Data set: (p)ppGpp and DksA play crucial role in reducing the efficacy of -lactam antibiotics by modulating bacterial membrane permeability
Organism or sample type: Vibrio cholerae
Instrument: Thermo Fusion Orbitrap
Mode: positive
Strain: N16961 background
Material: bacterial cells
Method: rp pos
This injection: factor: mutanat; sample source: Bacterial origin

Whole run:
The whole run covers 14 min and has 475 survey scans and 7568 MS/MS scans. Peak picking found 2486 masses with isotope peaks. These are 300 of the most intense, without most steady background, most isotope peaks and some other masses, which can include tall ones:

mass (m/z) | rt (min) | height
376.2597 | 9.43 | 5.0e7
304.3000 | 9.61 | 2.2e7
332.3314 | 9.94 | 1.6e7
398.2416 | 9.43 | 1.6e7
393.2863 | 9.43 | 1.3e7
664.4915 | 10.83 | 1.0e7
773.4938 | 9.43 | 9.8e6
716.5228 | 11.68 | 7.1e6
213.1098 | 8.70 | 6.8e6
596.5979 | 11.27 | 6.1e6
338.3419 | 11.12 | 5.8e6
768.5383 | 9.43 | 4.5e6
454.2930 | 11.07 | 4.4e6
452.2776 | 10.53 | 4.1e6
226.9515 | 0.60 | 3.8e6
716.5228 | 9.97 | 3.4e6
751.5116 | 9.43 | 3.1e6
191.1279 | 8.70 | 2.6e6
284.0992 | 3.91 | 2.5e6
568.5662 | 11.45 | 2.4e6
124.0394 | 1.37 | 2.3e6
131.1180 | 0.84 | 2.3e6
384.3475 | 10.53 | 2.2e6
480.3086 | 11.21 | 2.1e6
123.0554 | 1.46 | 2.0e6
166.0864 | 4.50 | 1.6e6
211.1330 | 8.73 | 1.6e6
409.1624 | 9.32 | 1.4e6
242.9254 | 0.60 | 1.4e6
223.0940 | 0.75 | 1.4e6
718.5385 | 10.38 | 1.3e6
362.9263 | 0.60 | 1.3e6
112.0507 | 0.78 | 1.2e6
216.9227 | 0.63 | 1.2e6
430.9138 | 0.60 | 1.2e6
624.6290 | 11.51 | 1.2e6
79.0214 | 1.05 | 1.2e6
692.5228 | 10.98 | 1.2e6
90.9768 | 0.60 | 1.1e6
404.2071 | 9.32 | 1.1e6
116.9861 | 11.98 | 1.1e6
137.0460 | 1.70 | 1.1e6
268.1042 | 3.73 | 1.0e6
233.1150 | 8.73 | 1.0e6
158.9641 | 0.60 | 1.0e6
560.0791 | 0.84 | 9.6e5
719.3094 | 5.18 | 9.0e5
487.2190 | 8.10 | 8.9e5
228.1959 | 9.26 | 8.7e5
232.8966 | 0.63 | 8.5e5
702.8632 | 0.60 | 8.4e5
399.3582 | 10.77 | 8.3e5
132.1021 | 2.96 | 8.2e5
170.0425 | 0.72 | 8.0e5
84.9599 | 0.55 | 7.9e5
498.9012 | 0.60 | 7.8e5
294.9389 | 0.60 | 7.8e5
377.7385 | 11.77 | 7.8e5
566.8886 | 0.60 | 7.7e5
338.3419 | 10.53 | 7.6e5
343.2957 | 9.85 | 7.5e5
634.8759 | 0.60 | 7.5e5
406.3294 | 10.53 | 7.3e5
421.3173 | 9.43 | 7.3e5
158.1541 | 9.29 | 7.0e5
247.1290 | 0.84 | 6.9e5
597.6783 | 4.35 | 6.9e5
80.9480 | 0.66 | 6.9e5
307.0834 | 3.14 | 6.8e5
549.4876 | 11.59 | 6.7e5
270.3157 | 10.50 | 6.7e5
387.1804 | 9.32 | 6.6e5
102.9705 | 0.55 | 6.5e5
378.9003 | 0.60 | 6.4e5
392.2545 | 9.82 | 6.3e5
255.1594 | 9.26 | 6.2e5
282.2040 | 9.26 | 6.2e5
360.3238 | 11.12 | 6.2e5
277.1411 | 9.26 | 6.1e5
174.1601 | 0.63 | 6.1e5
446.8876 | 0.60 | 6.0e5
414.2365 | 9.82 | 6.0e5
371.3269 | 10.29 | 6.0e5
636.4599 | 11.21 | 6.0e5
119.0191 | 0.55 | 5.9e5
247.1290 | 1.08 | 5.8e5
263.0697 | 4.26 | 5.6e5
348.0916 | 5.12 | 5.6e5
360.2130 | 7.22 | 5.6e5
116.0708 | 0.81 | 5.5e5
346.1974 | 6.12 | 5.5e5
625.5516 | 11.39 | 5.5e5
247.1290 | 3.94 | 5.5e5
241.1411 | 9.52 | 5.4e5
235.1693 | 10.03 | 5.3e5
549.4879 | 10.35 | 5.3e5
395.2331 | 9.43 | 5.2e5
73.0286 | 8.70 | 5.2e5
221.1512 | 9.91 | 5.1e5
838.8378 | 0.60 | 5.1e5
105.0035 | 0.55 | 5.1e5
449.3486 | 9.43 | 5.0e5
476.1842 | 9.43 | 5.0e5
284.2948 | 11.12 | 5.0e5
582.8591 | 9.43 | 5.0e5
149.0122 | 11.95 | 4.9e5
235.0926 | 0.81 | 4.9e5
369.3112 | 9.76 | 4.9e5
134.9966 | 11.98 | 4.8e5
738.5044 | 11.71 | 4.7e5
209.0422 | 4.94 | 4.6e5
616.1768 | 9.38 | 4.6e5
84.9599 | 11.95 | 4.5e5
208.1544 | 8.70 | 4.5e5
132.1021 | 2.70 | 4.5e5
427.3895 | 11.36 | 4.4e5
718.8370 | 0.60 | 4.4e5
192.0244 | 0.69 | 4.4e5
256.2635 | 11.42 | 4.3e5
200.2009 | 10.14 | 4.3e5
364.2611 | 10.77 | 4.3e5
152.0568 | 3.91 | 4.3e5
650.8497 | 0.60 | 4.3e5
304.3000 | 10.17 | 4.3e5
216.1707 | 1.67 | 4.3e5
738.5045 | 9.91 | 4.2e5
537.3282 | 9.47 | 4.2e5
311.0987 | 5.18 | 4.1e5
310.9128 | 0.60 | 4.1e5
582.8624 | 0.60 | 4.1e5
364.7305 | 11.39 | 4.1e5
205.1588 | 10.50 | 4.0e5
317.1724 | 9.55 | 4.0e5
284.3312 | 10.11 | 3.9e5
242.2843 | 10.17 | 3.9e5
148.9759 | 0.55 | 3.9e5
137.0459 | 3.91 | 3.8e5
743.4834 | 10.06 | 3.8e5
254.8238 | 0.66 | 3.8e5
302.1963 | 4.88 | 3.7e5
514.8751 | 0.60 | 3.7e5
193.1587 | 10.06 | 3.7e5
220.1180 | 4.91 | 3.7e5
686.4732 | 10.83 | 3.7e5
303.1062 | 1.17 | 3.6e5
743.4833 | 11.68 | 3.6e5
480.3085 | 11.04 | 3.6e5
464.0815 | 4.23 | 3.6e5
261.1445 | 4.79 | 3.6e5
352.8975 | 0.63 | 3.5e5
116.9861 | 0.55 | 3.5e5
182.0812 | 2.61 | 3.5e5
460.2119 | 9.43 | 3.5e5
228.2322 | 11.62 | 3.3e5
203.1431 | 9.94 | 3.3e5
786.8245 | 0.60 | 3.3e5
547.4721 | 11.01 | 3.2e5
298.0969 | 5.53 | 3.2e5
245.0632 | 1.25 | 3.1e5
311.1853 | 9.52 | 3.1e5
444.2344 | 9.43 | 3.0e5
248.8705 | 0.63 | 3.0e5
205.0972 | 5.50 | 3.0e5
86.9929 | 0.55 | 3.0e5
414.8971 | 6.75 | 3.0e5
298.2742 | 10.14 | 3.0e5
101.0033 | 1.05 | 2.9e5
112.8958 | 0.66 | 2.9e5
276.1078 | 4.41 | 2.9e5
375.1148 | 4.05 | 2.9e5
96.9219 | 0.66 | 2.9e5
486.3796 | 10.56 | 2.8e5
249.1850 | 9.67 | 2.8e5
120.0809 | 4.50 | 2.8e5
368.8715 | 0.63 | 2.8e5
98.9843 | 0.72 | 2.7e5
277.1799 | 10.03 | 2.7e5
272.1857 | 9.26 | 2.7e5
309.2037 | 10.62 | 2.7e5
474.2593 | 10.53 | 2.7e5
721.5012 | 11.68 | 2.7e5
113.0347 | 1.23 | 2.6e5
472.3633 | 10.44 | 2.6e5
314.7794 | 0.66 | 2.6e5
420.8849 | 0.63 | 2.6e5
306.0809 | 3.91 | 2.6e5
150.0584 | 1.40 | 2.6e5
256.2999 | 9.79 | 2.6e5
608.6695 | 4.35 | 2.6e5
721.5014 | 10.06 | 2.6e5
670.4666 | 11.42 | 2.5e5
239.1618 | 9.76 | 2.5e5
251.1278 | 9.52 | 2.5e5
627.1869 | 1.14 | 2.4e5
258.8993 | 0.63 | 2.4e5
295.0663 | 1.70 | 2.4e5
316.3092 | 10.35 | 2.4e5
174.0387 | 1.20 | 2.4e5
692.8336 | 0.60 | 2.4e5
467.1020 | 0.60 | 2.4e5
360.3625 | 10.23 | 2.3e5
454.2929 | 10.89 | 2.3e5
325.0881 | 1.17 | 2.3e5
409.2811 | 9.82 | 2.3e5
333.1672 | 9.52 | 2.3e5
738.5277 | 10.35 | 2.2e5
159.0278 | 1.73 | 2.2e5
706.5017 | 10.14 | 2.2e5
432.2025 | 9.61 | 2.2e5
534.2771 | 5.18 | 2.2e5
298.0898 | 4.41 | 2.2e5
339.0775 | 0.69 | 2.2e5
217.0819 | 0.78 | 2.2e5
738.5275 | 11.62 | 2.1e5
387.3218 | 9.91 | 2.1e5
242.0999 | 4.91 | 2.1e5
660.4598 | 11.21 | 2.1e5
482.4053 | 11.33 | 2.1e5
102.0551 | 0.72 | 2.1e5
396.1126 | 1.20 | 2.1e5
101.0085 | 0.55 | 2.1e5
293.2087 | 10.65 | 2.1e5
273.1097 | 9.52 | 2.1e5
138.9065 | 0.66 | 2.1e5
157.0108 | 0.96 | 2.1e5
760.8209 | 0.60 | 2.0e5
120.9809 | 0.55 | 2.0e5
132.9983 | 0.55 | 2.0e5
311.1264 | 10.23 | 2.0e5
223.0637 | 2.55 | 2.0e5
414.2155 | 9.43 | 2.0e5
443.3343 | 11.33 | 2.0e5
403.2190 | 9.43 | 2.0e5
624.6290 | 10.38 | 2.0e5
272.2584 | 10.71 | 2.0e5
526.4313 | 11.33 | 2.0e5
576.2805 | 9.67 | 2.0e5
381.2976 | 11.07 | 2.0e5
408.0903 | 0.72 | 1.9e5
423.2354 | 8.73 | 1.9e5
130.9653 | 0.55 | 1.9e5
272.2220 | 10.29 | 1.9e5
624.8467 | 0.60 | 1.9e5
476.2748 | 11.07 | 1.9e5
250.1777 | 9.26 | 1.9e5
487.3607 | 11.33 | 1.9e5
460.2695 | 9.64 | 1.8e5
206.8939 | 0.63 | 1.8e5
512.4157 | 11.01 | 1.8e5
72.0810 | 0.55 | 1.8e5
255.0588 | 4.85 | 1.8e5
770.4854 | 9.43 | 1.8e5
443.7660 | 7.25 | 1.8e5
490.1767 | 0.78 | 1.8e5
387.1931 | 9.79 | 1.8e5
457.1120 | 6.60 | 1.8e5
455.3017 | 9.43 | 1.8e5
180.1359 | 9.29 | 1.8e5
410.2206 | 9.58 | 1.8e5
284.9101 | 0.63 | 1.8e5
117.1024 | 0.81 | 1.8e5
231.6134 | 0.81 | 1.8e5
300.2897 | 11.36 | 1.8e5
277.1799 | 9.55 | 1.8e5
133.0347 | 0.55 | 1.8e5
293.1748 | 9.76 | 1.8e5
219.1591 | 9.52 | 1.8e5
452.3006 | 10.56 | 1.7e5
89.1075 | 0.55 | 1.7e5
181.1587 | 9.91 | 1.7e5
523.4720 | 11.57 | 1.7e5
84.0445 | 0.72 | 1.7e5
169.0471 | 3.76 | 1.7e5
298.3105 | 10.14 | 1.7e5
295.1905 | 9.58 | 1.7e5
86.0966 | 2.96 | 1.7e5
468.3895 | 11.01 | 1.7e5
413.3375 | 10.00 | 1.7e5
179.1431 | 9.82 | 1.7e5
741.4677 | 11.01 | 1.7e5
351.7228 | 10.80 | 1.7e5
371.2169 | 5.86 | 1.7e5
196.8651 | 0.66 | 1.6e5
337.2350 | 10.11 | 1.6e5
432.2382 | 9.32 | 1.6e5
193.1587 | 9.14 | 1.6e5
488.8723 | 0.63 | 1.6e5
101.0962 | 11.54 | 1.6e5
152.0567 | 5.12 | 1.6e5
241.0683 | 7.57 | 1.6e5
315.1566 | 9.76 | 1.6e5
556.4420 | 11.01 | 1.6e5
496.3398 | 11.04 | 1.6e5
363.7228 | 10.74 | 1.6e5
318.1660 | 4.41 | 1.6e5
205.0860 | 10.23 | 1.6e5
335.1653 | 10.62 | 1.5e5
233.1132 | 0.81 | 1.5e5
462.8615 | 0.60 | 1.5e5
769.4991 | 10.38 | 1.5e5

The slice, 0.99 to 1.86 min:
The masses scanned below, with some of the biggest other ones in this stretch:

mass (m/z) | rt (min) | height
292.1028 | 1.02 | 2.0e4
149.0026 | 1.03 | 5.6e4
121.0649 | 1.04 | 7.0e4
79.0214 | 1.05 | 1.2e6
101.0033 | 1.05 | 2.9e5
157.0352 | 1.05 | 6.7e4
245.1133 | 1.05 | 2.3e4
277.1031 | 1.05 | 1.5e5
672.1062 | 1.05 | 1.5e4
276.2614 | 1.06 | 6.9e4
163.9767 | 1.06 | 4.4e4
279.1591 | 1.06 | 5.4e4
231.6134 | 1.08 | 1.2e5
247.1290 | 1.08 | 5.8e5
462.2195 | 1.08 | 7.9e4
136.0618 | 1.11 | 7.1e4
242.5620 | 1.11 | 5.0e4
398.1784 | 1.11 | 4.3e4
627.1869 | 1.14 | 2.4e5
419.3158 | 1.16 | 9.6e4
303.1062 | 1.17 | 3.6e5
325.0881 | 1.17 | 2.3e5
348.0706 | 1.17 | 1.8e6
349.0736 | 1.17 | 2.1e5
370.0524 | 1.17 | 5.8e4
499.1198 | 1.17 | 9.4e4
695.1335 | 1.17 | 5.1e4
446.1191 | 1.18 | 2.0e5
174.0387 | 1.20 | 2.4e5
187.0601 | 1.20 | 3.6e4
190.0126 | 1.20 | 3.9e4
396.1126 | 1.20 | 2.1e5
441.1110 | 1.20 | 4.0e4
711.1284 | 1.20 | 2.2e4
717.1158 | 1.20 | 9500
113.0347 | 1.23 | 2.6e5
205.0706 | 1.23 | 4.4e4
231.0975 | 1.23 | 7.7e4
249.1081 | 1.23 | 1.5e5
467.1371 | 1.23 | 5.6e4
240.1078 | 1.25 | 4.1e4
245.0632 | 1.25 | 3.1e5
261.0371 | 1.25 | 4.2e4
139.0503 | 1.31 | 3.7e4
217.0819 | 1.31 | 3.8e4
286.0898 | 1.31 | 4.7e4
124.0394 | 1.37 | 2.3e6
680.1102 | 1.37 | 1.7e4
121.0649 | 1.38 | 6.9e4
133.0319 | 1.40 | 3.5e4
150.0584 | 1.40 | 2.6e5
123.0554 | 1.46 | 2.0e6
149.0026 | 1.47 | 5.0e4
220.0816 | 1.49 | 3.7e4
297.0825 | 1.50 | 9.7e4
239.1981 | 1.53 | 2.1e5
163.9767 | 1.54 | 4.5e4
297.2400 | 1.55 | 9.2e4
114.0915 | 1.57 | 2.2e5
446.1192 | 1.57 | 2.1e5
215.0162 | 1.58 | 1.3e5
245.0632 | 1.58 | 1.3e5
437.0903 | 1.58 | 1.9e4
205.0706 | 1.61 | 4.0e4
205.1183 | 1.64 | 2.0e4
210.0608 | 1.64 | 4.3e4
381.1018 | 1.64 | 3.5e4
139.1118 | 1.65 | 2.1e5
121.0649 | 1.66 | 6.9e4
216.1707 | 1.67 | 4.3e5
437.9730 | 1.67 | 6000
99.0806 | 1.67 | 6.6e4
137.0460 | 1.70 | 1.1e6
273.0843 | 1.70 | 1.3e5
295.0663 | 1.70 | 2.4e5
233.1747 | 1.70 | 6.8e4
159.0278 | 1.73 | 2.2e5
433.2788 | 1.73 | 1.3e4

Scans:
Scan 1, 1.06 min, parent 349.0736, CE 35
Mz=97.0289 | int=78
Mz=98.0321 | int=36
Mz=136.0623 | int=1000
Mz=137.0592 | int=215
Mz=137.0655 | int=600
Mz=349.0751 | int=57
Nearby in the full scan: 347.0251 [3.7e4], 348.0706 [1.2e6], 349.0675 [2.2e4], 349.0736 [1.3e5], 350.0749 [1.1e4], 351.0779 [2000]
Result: [M+H]+ of C10H14N5O7P; a weak lead is adenosine 5'-monophosphate, Nc1ncnc2c1ncn2C1OC(COP(=O)(O)O)C(O)C1O or something close to it. The selected precursor is its M+1 isotope peak.

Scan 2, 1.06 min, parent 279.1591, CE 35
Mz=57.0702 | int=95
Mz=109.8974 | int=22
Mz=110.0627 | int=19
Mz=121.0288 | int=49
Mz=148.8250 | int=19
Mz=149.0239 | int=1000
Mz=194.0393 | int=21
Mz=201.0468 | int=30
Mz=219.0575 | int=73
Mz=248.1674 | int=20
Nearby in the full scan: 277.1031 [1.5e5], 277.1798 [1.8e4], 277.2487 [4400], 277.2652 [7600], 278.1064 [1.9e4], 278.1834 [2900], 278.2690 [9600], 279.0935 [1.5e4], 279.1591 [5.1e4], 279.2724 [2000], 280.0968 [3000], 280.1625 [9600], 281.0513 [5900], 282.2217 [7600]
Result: Likely Dibutyl phthalate, CCCCOC(=O)c1ccccc1C(=O)OCCCC or a close isomer (C16H22O4, [M+H]+). Class: Benzene and substituted derivatives.
Annotated peaks:
57.0702 = C4H9+
121.0288 = C7H5O2+
149.0239 = C8H5O3+

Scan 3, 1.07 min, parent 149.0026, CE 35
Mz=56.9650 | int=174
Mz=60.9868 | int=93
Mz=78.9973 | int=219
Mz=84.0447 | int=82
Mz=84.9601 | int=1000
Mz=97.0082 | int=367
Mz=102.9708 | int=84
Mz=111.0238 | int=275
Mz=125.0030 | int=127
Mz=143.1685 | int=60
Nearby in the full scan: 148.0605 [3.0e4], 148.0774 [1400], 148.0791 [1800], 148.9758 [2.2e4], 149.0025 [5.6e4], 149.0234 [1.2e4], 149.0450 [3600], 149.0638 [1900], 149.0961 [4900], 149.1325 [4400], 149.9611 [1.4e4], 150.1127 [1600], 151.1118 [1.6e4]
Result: Reads as calcium adduct ion (CaC5H5N2O+).

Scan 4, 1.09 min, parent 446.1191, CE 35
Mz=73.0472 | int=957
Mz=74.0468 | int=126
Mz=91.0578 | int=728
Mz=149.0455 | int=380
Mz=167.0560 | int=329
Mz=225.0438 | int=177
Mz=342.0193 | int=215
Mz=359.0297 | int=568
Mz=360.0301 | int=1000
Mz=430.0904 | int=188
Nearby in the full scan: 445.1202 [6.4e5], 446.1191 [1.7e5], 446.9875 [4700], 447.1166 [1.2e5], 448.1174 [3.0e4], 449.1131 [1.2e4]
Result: Likely siloxane background ion.

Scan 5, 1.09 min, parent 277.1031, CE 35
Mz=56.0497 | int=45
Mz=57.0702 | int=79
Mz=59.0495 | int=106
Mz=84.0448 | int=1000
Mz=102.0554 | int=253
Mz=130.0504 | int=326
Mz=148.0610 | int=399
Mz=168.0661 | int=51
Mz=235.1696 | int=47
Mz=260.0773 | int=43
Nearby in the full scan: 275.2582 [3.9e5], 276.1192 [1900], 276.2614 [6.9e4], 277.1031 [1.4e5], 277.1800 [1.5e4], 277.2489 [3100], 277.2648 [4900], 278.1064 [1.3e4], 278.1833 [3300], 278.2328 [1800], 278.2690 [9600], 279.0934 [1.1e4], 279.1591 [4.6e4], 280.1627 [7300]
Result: Likely .gamma.-Glutamyl-L-glutamic Acid, NC(CCC(=O)NC(CCC(=O)O)C(=O)O)C(=O)O (C10H16N2O7, [M+H]+). Class: Carboxylic acids and derivatives.
Annotated peaks:
56.0497 = C3H6N+
57.0702 = C4H9+
59.0495 = C3H7O+
84.0448 = C4H6NO+
102.0554 = C4H8NO2+
130.0504 = C5H8NO3+
148.0610 = C5H10NO4+
168.0661 = C8H10NO3+
260.0773 = C10H14NO7+
Structure candidates for C10H16N2O7 [M+H]+, most likely first:
81% .gamma.-Glutamyl-L-glutamic Acid, NC(CCC(=O)NC(CCC(=O)O)C(=O)O)C(=O)O
5% Glu-glu, NC(CCC(=O)O)C(=O)NC(CCC(=O)O)C(=O)O
14% something else

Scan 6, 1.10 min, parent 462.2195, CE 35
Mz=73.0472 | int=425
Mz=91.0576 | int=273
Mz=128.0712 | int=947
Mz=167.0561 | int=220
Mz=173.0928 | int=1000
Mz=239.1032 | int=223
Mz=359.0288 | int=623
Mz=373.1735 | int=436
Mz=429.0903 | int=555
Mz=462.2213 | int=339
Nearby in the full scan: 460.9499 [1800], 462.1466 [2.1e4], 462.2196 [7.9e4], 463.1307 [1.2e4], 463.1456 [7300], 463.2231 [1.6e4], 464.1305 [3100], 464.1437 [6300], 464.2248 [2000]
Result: Likely siloxane background ion.

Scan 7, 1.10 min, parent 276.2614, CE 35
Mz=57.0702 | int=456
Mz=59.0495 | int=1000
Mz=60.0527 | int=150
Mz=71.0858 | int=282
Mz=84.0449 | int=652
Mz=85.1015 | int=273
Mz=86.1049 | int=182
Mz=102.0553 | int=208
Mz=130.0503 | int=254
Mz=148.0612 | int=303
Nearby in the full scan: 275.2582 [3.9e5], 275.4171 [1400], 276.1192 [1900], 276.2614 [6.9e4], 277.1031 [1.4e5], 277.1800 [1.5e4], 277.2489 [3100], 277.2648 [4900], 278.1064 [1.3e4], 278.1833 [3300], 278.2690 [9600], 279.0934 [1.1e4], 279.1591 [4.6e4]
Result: The ion is C16H35O3+. The selected precursor is its M+1 isotope peak.

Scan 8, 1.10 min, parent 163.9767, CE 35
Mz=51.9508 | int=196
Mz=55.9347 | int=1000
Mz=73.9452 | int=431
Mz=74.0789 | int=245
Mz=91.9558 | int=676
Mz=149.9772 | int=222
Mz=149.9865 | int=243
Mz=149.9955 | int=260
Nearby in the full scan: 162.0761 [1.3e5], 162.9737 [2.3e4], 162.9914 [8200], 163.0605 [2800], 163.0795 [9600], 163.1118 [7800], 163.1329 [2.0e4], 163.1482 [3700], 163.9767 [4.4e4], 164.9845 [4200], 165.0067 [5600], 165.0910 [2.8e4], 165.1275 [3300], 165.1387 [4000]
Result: Likely inorganic or metal-containing ion.

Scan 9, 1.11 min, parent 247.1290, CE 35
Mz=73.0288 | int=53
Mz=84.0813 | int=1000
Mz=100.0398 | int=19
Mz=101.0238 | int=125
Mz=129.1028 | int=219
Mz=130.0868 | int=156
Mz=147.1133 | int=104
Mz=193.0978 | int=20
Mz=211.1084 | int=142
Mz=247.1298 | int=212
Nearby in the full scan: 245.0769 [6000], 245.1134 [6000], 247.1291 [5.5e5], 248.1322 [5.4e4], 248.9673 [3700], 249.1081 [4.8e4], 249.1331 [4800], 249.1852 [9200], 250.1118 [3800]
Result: Likely 6-amino-2-(3-carboxypropanoylamino)hexanoic acid, NCCCCC(NC(=O)CCC(=O)O)C(=O)O (C10H18N2O5, [M+H]+). Class: Carboxylic acids and derivatives.
Annotated peaks:
73.0288 = C3H5O2+
84.0813 = C5H10N+
101.0238 = C4H5O3+
129.1028 = C6H13N2O+
130.0868 = C6H12NO2+
147.1133 = C6H15N2O2+
211.1084 = C10H15N2O3+
247.1298 = precursor
Structure candidates for C10H18N2O5 [M+H]+, most likely first:
71% 6-amino-2-(3-carboxypropanoylamino)hexanoic acid, NCCCCC(NC(=O)CCC(=O)O)C(=O)O
29% something else

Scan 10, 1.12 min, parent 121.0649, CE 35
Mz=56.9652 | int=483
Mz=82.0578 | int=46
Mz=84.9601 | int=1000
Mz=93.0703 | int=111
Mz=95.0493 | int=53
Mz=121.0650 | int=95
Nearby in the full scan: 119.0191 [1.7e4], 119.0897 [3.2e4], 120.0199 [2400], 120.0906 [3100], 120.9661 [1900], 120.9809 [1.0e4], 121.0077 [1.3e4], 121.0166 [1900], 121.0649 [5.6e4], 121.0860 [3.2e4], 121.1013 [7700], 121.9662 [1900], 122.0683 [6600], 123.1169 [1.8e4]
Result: Best ion formula, uncertain: C8H9O+. This spectrum alone may not be enough to confirm it. Much of the strong signal is not assigned to this ion. The spectrum may be mixed.

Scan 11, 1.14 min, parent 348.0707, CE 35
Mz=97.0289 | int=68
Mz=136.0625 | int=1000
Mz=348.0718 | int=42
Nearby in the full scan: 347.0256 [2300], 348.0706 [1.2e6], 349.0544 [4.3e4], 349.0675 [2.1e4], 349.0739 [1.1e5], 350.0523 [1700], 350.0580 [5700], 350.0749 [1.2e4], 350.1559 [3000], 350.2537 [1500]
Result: Likely adenosine 5'-monophosphate, Nc1ncnc2c1ncn2C1OC(COP(=O)(O)O)C(O)C1O or a close isomer (C10H14N5O7P, [M+H]+).
Annotated peaks:
97.0289 = C5H5O2+
136.0625 = C5H6N5+
348.0718 = precursor
Structure candidates, most likely first:
41% adenosine 5'-monophosphate, Nc1ncnc2c1ncn2C1OC(COP(=O)(O)O)C(O)C1O as [M+H]+
11% 2'-Adenylic acid, Nc1ncnc2c1ncn2C1OC(CO)C(O)C1OP(=O)(O)O as [M+H]+
5% 3'-AMP, Nc1ncnc2c1ncn2C1OC(CO)C(OP(=O)(O)O)C1O as [M+H]+
3% Nc1ncnc2c1ncn2C1OC(CO)C(O[P+](O)(O)O)C1O as [M]+
40% something else

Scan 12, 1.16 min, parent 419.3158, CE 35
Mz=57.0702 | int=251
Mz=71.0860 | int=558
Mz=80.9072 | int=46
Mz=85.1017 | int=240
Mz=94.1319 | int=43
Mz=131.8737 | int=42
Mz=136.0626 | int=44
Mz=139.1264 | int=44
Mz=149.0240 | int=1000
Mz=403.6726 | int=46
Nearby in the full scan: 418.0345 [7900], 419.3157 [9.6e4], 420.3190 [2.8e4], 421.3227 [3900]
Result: Formula candidates: C26H43O4+ 0.85. Top candidate: [M+H]+ of C26H42O4. Under C26H43O4+: fragments: 149.0240 C8H5O3+, 85.1017 C6H13+, 71.0860 C5H11+, 57.0702 C4H9+. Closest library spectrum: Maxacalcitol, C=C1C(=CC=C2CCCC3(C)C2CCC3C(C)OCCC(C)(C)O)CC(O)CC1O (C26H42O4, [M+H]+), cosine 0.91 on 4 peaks; too weak to name it.

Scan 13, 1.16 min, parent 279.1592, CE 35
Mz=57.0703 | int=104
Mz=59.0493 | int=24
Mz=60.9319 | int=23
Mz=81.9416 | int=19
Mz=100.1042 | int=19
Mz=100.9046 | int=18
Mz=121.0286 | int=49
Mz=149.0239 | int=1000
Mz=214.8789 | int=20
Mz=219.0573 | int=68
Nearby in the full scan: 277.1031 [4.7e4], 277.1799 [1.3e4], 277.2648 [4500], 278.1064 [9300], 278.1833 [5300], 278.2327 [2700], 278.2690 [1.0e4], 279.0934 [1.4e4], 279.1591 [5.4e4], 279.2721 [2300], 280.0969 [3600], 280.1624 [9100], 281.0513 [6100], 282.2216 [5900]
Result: Likely Dibutyl phthalate, CCCCOC(=O)c1ccccc1C(=O)OCCCC or a close isomer (C16H22O4, [M+H]+). Class: Benzene and substituted derivatives.
Annotated peaks:
57.0703 = C4H9+
121.0286 = C7H5O2+
149.0239 = C8H5O3+

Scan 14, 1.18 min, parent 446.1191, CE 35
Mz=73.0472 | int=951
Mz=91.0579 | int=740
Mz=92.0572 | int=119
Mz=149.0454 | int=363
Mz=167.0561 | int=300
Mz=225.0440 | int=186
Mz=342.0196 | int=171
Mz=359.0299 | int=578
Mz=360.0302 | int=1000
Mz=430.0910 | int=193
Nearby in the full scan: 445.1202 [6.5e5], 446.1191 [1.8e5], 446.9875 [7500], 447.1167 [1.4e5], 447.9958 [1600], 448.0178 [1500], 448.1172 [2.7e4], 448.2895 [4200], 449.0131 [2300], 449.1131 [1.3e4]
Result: Likely siloxane background ion.

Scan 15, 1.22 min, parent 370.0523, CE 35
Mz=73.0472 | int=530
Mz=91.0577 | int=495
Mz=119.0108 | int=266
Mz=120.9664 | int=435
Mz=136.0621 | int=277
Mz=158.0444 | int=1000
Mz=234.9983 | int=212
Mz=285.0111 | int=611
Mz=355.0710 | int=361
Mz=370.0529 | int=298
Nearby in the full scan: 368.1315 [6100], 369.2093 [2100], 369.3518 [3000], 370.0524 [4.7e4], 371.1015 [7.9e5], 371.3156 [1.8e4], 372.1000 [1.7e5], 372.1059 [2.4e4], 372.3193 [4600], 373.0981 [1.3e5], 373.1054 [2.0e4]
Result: Elutes with scan 11, and the two masses fit one molecule, C10H14N5O7P, as [M+H]+ there and [M+Na]+ here. Tentatively adenosine 5'-monophosphate, Nc1ncnc2c1ncn2C1OC(COP(=O)(O)O)C(O)C1O (C10H14N5O7P, [M+Na]+).

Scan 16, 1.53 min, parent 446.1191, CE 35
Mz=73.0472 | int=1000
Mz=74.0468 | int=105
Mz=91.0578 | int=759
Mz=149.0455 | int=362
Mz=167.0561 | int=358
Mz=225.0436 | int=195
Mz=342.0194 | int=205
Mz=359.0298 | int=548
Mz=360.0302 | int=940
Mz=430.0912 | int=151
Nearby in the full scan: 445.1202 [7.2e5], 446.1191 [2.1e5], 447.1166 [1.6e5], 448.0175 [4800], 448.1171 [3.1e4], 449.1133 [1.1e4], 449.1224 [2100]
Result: Likely siloxane background ion.

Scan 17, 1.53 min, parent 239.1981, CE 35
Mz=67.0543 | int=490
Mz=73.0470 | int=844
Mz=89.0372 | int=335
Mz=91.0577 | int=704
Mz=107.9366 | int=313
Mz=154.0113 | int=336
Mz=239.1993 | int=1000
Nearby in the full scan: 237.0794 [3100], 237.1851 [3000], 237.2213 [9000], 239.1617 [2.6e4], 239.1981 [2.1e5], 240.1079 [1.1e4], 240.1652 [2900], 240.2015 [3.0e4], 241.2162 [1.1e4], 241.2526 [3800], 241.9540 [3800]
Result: Likely siloxane background ion. This scan alone may not settle the call.

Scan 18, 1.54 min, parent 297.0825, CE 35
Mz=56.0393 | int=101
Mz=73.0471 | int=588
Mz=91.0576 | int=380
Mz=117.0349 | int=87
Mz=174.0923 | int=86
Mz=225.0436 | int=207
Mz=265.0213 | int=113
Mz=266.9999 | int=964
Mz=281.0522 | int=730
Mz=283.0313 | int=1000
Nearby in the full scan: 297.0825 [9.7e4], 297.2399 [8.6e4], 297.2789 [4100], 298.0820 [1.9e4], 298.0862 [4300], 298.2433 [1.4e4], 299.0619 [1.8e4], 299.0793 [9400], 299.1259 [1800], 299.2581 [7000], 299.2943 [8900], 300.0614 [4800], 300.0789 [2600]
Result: Reads as iron adduct ion (FeC10H25O4S+).

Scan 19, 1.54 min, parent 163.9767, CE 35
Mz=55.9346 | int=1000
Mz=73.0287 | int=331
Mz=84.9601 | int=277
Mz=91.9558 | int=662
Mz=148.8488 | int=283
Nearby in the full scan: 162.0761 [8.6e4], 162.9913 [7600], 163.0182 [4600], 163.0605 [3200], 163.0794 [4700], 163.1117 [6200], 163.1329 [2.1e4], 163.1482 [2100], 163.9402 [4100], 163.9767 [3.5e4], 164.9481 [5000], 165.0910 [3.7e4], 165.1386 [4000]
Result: Likely inorganic or metal-containing ion.

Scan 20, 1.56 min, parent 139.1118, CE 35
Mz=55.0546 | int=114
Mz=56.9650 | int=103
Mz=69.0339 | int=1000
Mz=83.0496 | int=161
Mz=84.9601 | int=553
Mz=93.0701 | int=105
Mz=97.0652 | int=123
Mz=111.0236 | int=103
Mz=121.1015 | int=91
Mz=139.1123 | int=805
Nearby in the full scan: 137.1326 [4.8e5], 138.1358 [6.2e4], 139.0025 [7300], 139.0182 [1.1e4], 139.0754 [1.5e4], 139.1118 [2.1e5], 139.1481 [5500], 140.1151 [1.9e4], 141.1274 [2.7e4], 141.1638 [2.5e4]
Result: C9H15O+; most likely C9H14O as [M+H]+. No structure assigned. Class: Organooxygen compounds.
Annotated peaks:
55.0546 = C4H7+
69.0339 = C4H5O+
83.0496 = C5H7O+
93.0701 = C7H9+
97.0652 = C6H9O+
121.1015 = C9H13+
139.1123 = precursor
Structure candidates for C9H14O [M+H]+, most likely first:
49% Isophorone, CC1=CC(=O)CC(C)(C)C1
9% 3,4,5-trimethylcyclohex-2-en-1-one, CC1=CC(=O)CC(C)C1C
5% 3,5-dimethylcyclohept-2-en-1-one, CC1=CC(=O)CCC(C)C1
5% 5-ethyl-3-methylcyclohex-2-en-1-one, CCC1CC(=O)C=C(C)C1
32% something else

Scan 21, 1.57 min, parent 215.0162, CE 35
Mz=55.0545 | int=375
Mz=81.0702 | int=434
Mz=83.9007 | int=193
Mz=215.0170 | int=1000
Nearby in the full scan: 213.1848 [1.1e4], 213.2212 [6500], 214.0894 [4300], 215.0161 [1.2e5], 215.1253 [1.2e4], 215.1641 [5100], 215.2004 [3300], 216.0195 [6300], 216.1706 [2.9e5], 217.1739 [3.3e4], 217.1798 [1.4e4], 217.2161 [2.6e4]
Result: Best ion formula, uncertain: C6H8NaO7+. This ion alone may not settle the call.

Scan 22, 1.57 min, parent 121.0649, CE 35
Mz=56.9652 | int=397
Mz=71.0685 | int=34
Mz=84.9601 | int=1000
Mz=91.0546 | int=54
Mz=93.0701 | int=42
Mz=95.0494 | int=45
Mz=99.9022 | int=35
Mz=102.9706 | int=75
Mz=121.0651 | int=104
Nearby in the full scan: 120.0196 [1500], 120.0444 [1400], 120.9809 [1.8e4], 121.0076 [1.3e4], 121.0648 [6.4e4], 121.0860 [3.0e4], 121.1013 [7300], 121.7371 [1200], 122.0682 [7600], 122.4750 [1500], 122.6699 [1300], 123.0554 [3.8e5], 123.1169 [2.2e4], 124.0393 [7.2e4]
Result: The ion is C8H9O+. May be an in-source fragment. Much of the strong signal is not assigned to this ion. The spectrum may be mixed.

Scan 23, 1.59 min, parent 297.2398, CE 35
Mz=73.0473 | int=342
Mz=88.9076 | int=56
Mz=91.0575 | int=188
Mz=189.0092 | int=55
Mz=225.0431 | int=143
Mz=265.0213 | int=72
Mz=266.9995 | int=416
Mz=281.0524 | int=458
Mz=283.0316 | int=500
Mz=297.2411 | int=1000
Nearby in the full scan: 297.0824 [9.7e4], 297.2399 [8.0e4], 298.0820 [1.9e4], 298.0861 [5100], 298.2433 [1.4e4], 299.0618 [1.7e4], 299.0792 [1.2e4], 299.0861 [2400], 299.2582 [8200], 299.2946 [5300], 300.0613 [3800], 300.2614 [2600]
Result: The ion is C16H34NaO3+. This ion alone may not settle the call. Much of the strong signal is not assigned to this ion. The spectrum may be mixed.

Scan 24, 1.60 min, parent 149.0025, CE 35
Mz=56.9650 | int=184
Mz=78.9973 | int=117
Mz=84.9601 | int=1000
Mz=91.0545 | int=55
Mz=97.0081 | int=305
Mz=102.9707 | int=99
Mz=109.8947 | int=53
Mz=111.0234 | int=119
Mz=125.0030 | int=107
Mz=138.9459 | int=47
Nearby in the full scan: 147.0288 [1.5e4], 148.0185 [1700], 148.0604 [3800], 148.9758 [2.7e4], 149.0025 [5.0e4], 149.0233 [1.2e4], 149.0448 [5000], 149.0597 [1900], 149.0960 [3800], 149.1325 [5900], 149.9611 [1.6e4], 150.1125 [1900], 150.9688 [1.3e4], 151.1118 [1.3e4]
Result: Reads as calcium adduct ion (CaC5H5N2O+). The spectrum may be mixed.

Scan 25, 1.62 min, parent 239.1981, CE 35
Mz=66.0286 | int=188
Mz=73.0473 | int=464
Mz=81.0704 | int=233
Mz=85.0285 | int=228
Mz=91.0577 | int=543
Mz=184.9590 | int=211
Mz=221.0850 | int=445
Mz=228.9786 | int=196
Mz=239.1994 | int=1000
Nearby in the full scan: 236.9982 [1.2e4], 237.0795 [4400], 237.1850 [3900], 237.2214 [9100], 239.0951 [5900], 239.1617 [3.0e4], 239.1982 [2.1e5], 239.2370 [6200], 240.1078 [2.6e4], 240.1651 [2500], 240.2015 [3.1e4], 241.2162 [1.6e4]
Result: Likely siloxane background ion.

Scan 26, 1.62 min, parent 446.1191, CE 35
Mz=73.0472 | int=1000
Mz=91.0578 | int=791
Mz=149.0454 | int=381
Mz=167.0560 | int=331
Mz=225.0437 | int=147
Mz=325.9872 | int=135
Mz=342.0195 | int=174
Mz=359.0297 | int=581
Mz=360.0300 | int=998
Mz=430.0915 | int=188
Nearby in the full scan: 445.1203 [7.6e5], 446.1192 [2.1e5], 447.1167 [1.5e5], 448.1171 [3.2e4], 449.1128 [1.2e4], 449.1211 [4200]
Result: Likely siloxane background ion.

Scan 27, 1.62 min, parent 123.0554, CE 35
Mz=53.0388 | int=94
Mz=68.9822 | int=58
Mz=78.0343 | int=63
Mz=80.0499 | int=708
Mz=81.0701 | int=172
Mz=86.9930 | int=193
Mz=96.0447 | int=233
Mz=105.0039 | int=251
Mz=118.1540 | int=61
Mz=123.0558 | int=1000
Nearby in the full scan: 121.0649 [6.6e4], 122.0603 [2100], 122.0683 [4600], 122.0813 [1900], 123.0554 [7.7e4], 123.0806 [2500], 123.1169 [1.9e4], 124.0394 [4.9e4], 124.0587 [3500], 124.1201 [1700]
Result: Likely Nicotinamide, NC(=O)c1cccnc1 (C6H6N2O, [M+H]+). Class: Pyridines and derivatives.
Annotated peaks:
53.0388 = C4H5+
78.0343 = C5H4N+
80.0499 = C5H6N+
96.0447 = C5H6NO+
123.0558 = precursor
Structure candidates for C6H6N2O [M+H]+, most likely first:
83% Nicotinamide, NC(=O)c1cccnc1
17% something else

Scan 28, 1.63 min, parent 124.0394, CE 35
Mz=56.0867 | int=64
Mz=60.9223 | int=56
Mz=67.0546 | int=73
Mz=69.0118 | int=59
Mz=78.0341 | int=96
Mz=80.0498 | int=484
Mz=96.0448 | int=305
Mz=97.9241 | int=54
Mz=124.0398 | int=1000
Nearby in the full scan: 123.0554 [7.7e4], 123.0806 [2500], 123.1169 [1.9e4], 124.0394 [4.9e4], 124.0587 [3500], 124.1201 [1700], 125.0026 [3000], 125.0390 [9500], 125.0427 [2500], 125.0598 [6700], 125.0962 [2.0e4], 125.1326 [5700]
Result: [M+H]+ of C6H5NO2; a weak lead is nicotinic acid, O=C(O)c1cccnc1 or something close to it. Class: Pyridines and derivatives.
Annotated peaks:
78.0341 = C5H4N+
80.0498 = C5H6N+
96.0448 = C5H6NO+
124.0398 = precursor
Structure candidates for C6H5NO2 [M+H]+, most likely first:
43% nicotinic acid, O=C(O)c1cccnc1
57% something else

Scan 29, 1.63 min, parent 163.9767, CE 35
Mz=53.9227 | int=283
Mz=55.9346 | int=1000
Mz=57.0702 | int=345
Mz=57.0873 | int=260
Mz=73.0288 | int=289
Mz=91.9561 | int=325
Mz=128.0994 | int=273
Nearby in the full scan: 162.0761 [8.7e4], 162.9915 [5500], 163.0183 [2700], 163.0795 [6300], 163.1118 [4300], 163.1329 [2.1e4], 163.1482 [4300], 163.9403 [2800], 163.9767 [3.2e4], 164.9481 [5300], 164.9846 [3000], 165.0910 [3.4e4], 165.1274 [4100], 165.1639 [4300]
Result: Likely inorganic or metal-containing ion.

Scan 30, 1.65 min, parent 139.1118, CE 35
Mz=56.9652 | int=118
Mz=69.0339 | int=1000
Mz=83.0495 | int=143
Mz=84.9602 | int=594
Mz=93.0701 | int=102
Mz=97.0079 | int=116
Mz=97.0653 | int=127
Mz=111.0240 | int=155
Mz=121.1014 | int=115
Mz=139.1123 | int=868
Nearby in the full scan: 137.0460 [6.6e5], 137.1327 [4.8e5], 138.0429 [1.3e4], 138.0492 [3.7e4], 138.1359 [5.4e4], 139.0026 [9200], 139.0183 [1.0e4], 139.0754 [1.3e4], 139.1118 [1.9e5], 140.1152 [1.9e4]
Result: C9H15O+; most likely C9H14O as [M+H]+. No structure assigned. Class: Organooxygen compounds.
Annotated peaks:
69.0339 = C4H5O+
83.0495 = C5H7O+
93.0701 = C7H9+
97.0653 = C6H9O+
121.1014 = C9H13+
139.1123 = precursor
Structure candidates for C9H14O [M+H]+, most likely first:
49% Isophorone, CC1=CC(=O)CC(C)(C)C1
9% 3,4,5-trimethylcyclohex-2-en-1-one, CC1=CC(=O)CC(C)C1C
5% 3,5-dimethylcyclohept-2-en-1-one, CC1=CC(=O)CCC(C)C1
5% 5-ethyl-3-methylcyclohex-2-en-1-one, CCC1CC(=O)C=C(C)C1
32% something else

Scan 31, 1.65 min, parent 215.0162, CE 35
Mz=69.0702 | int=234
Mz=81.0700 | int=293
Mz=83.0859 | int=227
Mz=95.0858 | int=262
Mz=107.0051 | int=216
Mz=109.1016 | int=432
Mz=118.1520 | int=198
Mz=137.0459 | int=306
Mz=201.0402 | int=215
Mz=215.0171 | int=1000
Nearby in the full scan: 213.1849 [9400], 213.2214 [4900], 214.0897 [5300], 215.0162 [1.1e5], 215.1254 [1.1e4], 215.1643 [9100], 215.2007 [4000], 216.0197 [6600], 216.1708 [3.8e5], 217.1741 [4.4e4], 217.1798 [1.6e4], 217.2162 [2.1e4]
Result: Best ion formula, uncertain: C6H8NaO7+. This ion alone may not settle the call. Much of the strong signal is not assigned to this ion.

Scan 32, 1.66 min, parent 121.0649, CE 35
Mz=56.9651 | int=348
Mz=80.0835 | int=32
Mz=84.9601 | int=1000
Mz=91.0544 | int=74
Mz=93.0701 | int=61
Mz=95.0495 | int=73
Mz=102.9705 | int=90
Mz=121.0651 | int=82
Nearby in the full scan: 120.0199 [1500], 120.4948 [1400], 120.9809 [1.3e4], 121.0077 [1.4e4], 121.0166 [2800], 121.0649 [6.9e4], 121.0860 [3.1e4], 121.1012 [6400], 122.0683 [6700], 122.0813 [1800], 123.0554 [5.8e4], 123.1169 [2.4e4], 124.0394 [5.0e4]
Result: Best ion formula, uncertain: C8H9O+. This spectrum alone may not be enough to confirm it. Much of the strong signal is not assigned to this ion. The spectrum may be mixed.

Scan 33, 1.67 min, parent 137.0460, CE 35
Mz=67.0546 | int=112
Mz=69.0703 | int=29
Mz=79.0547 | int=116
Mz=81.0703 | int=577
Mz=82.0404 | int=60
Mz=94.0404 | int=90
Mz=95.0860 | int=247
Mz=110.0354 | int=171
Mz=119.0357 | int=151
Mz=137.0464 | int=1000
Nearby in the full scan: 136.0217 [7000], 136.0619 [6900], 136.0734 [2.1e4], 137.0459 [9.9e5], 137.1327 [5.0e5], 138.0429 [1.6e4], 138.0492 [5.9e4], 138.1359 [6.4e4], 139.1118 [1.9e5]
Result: Tentatively Hypoxanthine, Oc1ncnc2nc[nH]c12 (C5H4N4O, [M+H]+).

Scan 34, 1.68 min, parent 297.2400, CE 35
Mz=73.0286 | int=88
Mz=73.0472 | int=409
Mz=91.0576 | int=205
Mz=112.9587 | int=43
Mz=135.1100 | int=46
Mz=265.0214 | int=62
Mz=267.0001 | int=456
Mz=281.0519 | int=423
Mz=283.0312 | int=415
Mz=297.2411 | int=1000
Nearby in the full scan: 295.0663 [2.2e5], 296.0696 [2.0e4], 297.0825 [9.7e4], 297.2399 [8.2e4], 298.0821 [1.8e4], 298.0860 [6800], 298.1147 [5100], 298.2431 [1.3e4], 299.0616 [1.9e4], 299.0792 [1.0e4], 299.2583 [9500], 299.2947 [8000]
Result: The ion is C16H34NaO3+. This ion alone may not settle the call. Much of the strong signal is not assigned to this ion. The spectrum may be mixed.

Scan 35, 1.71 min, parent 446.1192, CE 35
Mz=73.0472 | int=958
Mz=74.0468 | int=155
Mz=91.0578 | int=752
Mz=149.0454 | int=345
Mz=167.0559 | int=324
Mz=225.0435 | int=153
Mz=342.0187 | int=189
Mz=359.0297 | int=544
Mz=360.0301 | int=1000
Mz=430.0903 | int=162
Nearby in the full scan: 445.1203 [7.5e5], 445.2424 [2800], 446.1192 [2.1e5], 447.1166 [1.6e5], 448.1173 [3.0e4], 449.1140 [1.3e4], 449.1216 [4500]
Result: Likely siloxane background ion.

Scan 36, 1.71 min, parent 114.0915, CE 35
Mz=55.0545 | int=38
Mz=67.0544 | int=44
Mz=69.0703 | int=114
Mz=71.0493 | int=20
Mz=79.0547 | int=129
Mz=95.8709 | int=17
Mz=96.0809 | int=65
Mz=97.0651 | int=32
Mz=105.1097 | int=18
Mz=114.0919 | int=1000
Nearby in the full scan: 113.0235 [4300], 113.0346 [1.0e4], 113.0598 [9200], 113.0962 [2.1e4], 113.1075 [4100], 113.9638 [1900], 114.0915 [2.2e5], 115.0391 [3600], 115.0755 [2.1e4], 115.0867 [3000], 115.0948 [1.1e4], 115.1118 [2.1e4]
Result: The ion is C6H12NO+.
Annotated peaks:
55.0545 = C4H7+
67.0544 = C5H7+
69.0703 = C5H9+
71.0493 = C4H7O+
79.0547 = C6H7+
96.0809 = C6H10N+
97.0651 = C6H9O+
114.0919 = precursor

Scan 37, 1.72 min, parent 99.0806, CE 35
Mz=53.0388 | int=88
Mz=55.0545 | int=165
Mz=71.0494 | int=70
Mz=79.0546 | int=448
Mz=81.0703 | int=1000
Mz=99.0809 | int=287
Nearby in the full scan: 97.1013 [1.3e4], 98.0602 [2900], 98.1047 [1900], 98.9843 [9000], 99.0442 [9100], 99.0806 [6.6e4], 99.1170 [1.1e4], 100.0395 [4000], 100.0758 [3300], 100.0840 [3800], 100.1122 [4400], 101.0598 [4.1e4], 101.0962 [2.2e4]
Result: C6H11O+; most likely C6H10O as [M+H]+. No structure assigned.
Annotated peaks:
53.0388 = C4H5+
55.0545 = C4H7+
71.0494 = C4H7O+
81.0703 = C6H9+
99.0809 = precursor
Structure candidates for C6H10O [M+H]+, most likely first:
22% Cyclohexanone, O=C1CCCCC1
8% 3-methylcyclopentanone, CC1CCC(=O)C1
7% 4-hexen-3-one, CC=CC(=O)CC
63% something else

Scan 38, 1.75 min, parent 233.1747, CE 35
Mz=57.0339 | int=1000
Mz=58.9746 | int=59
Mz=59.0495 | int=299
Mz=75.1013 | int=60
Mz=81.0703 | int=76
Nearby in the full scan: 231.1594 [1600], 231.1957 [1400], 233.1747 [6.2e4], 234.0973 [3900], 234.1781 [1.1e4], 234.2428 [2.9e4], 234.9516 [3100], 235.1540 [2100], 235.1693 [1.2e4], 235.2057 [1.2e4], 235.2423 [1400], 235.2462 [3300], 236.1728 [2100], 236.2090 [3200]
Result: The ion is C12H25O4+.
Annotated peaks:
57.0339 = C3H5O+
59.0495 = C3H7O+
81.0703 = C6H9+
Structure candidates, most likely first:
5% C=CCOCC(C)OCC(C)OCC(C)O as [M+H]+
5% Tetrapropylene glycol, CC(O)COC(C)COC(C)COC(C)CO as [M+H-H2O]+
90% something else

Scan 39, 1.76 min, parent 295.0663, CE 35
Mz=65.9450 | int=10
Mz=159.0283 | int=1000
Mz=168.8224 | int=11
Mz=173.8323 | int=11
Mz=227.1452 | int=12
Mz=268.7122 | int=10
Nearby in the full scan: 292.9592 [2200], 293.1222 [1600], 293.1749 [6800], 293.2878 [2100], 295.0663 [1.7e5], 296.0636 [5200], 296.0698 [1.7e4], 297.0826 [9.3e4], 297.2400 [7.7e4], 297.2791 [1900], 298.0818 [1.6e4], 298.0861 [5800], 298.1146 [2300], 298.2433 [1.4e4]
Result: Appears at about the same time as scan 33, and together they fit one molecule, C5H4N4O, as [M+H]+ there and [2M+Na]+ here. That would make the ion C10H8N8NaO2+.
Annotated peaks:
159.0283 = C5H4N4NaO+

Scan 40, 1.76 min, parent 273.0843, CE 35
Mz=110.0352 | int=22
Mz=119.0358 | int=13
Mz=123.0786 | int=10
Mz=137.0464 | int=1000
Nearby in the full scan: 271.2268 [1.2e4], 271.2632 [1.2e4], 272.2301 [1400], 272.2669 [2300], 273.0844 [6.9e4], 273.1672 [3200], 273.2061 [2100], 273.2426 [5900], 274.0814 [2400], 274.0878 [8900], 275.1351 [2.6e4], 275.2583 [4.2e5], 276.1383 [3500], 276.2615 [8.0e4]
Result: Elutes with scan 33, and the two masses fit one molecule, C5H4N4O, as [M+H]+ there and [2M+H]+ here. That would make the ion C10H9N8O2+.
Annotated peaks:
137.0464 = C5H5N4O+

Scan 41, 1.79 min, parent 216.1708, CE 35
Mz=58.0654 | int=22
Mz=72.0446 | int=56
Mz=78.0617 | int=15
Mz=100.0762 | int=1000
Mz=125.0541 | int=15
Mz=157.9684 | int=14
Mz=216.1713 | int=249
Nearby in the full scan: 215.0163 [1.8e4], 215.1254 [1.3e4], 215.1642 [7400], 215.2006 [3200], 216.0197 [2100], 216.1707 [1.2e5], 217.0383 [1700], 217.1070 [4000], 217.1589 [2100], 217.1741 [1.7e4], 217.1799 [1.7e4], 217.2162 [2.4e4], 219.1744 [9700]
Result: The ion is C10H22N3O2+.
Annotated peaks:
72.0446 = C3H6NO+
100.0762 = C5H10NO+
216.1713 = precursor

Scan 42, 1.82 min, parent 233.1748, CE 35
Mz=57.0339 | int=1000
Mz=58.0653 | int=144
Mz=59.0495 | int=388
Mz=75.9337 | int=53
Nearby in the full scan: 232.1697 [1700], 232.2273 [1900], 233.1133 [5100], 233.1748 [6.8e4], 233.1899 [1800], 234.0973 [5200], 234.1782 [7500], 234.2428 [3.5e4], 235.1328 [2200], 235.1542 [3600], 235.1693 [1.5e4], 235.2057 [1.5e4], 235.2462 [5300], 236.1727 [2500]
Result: The ion is C12H25O4+.
Annotated peaks:
57.0339 = C3H5O+
59.0495 = C3H7O+
Structure candidates, most likely first:
5% Tetrapropylene glycol, CC(O)COC(C)COC(C)COC(C)CO as [M+H-H2O]+
5% 3-[3-(3-prop-2-enoxypropoxy)propoxy]propan-1-ol, C=CCOCCCOCCCOCCCO as [M+H]+
3% CC=COC(C)COCC(C)OCC(C)O as [M+H]+ (in silico)
87% something else

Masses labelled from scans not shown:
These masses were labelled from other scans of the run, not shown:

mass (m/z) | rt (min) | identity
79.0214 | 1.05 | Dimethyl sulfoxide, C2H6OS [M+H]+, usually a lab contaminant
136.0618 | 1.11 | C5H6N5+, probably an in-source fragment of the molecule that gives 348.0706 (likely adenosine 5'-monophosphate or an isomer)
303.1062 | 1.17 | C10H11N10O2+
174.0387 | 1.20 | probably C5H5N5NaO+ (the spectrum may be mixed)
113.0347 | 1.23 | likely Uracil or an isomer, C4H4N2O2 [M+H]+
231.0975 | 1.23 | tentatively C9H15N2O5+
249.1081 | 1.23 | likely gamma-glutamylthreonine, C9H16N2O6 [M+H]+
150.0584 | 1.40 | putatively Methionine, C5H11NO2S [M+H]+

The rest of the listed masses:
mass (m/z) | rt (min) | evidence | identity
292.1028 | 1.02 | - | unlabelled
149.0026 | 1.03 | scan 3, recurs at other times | probably a calcium adduct ion (perhaps background, or a peak's tail)
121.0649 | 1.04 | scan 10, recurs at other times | tentatively C8H9O+ (the spectrum may be mixed) (perhaps background, or a peak's tail)
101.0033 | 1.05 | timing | probably [M+Na]+ of the molecule that gives 79.0214 (Dimethyl sulfoxide), usually a lab contaminant
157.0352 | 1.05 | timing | probably [2M+H]+ of the molecule that gives 79.0214 (Dimethyl sulfoxide), usually a lab contaminant
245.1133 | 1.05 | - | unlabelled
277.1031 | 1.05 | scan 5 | likely .gamma.-Glutamyl-L-glutamic Acid, C10H16N2O7 [M+H]+
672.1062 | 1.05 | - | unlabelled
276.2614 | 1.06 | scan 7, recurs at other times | perhaps an isotope peak of C16H35O3+ (perhaps background, or a peak's tail)
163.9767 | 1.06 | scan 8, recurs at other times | probably an inorganic or metal-containing ion (perhaps background, or a peak's tail)
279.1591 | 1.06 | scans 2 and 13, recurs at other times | likely Dibutyl phthalate or an isomer, C16H22O4 [M+H]+, usually a lab contaminant (perhaps background, or a peak's tail)
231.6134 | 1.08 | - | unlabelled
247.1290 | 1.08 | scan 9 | likely 6-amino-2-(3-carboxypropanoylamino)hexanoic acid, C10H18N2O5 [M+H]+
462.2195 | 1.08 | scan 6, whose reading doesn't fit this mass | unlabelled
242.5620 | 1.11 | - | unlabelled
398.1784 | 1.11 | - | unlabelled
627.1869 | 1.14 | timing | probably [2M+Na]+ of the molecule that gives 303.1062 (C10H10N10O2)
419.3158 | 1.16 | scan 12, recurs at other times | unlabelled (perhaps background, or a peak's tail)
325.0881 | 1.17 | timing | probably [M+Na]+ of the molecule that gives 303.1062 (C10H10N10O2)
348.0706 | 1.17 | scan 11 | likely adenosine 5'-monophosphate or an isomer, C10H14N5O7P [M+H]+
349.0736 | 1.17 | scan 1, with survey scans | probably an isotope peak of 348.0706
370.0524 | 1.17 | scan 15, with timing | probably [M+Na]+ of the molecule that gives 348.0706 (likely adenosine 5'-monophosphate or an isomer)
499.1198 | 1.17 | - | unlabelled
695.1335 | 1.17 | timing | probably [2M+H]+ of the molecule that gives 348.0706 (likely adenosine 5'-monophosphate or an isomer)
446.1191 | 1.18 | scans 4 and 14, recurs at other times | probably a siloxane background ion (perhaps background, or a peak's tail)
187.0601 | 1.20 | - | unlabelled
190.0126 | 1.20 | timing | probably [M+K]+ of the molecule that gives 174.0387 (C5H5N5O)
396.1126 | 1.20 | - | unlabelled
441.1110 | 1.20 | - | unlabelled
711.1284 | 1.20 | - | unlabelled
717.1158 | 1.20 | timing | probably [2M+Na]+ of the molecule that gives 348.0706 (likely adenosine 5'-monophosphate or an isomer)
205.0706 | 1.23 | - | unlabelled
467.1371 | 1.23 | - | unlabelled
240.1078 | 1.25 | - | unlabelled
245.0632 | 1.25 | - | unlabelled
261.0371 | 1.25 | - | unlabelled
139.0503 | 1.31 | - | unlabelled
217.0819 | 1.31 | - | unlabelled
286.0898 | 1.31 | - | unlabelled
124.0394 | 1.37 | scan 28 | tentatively nicotinic acid or an isomer, C6H5NO2 [M+H]+
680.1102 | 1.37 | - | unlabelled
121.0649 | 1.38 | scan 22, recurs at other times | probably C8H9O+ (the spectrum may be mixed) (perhaps background, or a peak's tail)
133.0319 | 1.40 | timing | probably [M+H-NH3]+ of the molecule that gives 150.0584 (putatively Methionine)
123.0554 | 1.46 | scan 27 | likely Nicotinamide, C6H6N2O [M+H]+
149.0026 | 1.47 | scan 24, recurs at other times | probably a calcium adduct ion (perhaps background, or a peak's tail)
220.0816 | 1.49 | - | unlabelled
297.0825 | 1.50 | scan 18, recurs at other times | probably an iron adduct ion (perhaps background, or a peak's tail)
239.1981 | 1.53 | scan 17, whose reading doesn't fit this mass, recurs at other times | unlabelled (perhaps background, or a peak's tail)
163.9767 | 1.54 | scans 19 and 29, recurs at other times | probably an inorganic or metal-containing ion (perhaps background, or a peak's tail)
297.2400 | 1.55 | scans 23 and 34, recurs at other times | probably C16H34NaO3+ (the spectrum may be mixed) (perhaps background, or a peak's tail)
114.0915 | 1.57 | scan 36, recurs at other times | C6H12NO+ (perhaps background, or a peak's tail)
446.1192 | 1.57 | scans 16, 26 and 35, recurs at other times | probably a siloxane background ion (perhaps background, or a peak's tail)
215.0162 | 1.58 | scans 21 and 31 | tentatively C6H8NaO7+
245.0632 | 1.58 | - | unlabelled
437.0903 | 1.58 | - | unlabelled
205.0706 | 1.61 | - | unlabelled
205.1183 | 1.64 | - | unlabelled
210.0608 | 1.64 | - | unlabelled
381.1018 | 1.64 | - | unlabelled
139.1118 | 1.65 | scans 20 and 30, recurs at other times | probably C9H14O [M+H]+ (perhaps background, or a peak's tail)
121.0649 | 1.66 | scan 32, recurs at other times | tentatively C8H9O+ (the spectrum may be mixed) (perhaps background, or a peak's tail)
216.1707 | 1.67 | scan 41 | C10H22N3O2+
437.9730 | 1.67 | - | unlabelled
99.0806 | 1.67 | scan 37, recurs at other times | probably C6H10O [M+H]+ (perhaps background, or a peak's tail)
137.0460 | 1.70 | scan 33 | tentatively Hypoxanthine, C5H4N4O [M+H]+
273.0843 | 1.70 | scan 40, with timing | probably [2M+H]+ of the molecule that gives 137.0460 (tentatively Hypoxanthine)
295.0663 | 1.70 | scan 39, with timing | probably [2M+Na]+ of the molecule that gives 137.0460 (tentatively Hypoxanthine)
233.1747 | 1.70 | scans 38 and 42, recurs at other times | C12H25O4+ (perhaps background, or a peak's tail)
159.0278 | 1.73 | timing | probably [M+Na]+ of the molecule that gives 137.0460 (tentatively Hypoxanthine)
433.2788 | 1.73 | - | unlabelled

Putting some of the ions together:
- At 1.05 min, 3 masses probably come from one molecule, Dimethyl sulfoxide (C2H6OS), usually a lab contaminant: 79.0214 [M+H]+, 101.0033 [M+Na]+ and 157.0352 [2M+H]+.
- At 1.17 min, 5 masses probably come from one molecule, likely adenosine 5'-monophosphate or an isomer (C10H14N5O7P): 348.0706 [M+H]+, 370.0524 [M+Na]+, 695.1335 [2M+H]+, 717.1158 [2M+Na]+ and 136.0618 fragment.
- At 1.17 min, 3 masses probably come from one molecule, C10H10N10O2: 303.1062 [M+H]+, 325.0881 [M+Na]+ and 627.1869 [2M+Na]+.
- At 1.20 min, 2 masses probably come from one molecule, C5H5N5O: 174.0387 [M+Na]+ and 190.0126 [M+K]+.
- At 1.40 min, 2 masses probably come from one molecule, putatively Methionine (C5H11NO2S): 150.0584 [M+H]+ and 133.0319 [M+H-NH3]+.
- At 1.70 min, 4 masses probably come from one molecule, tentatively Hypoxanthine (C5H4N4O): 137.0460 [M+H]+, 159.0278 [M+Na]+, 273.0843 [2M+H]+ and 295.0663 [2M+Na]+.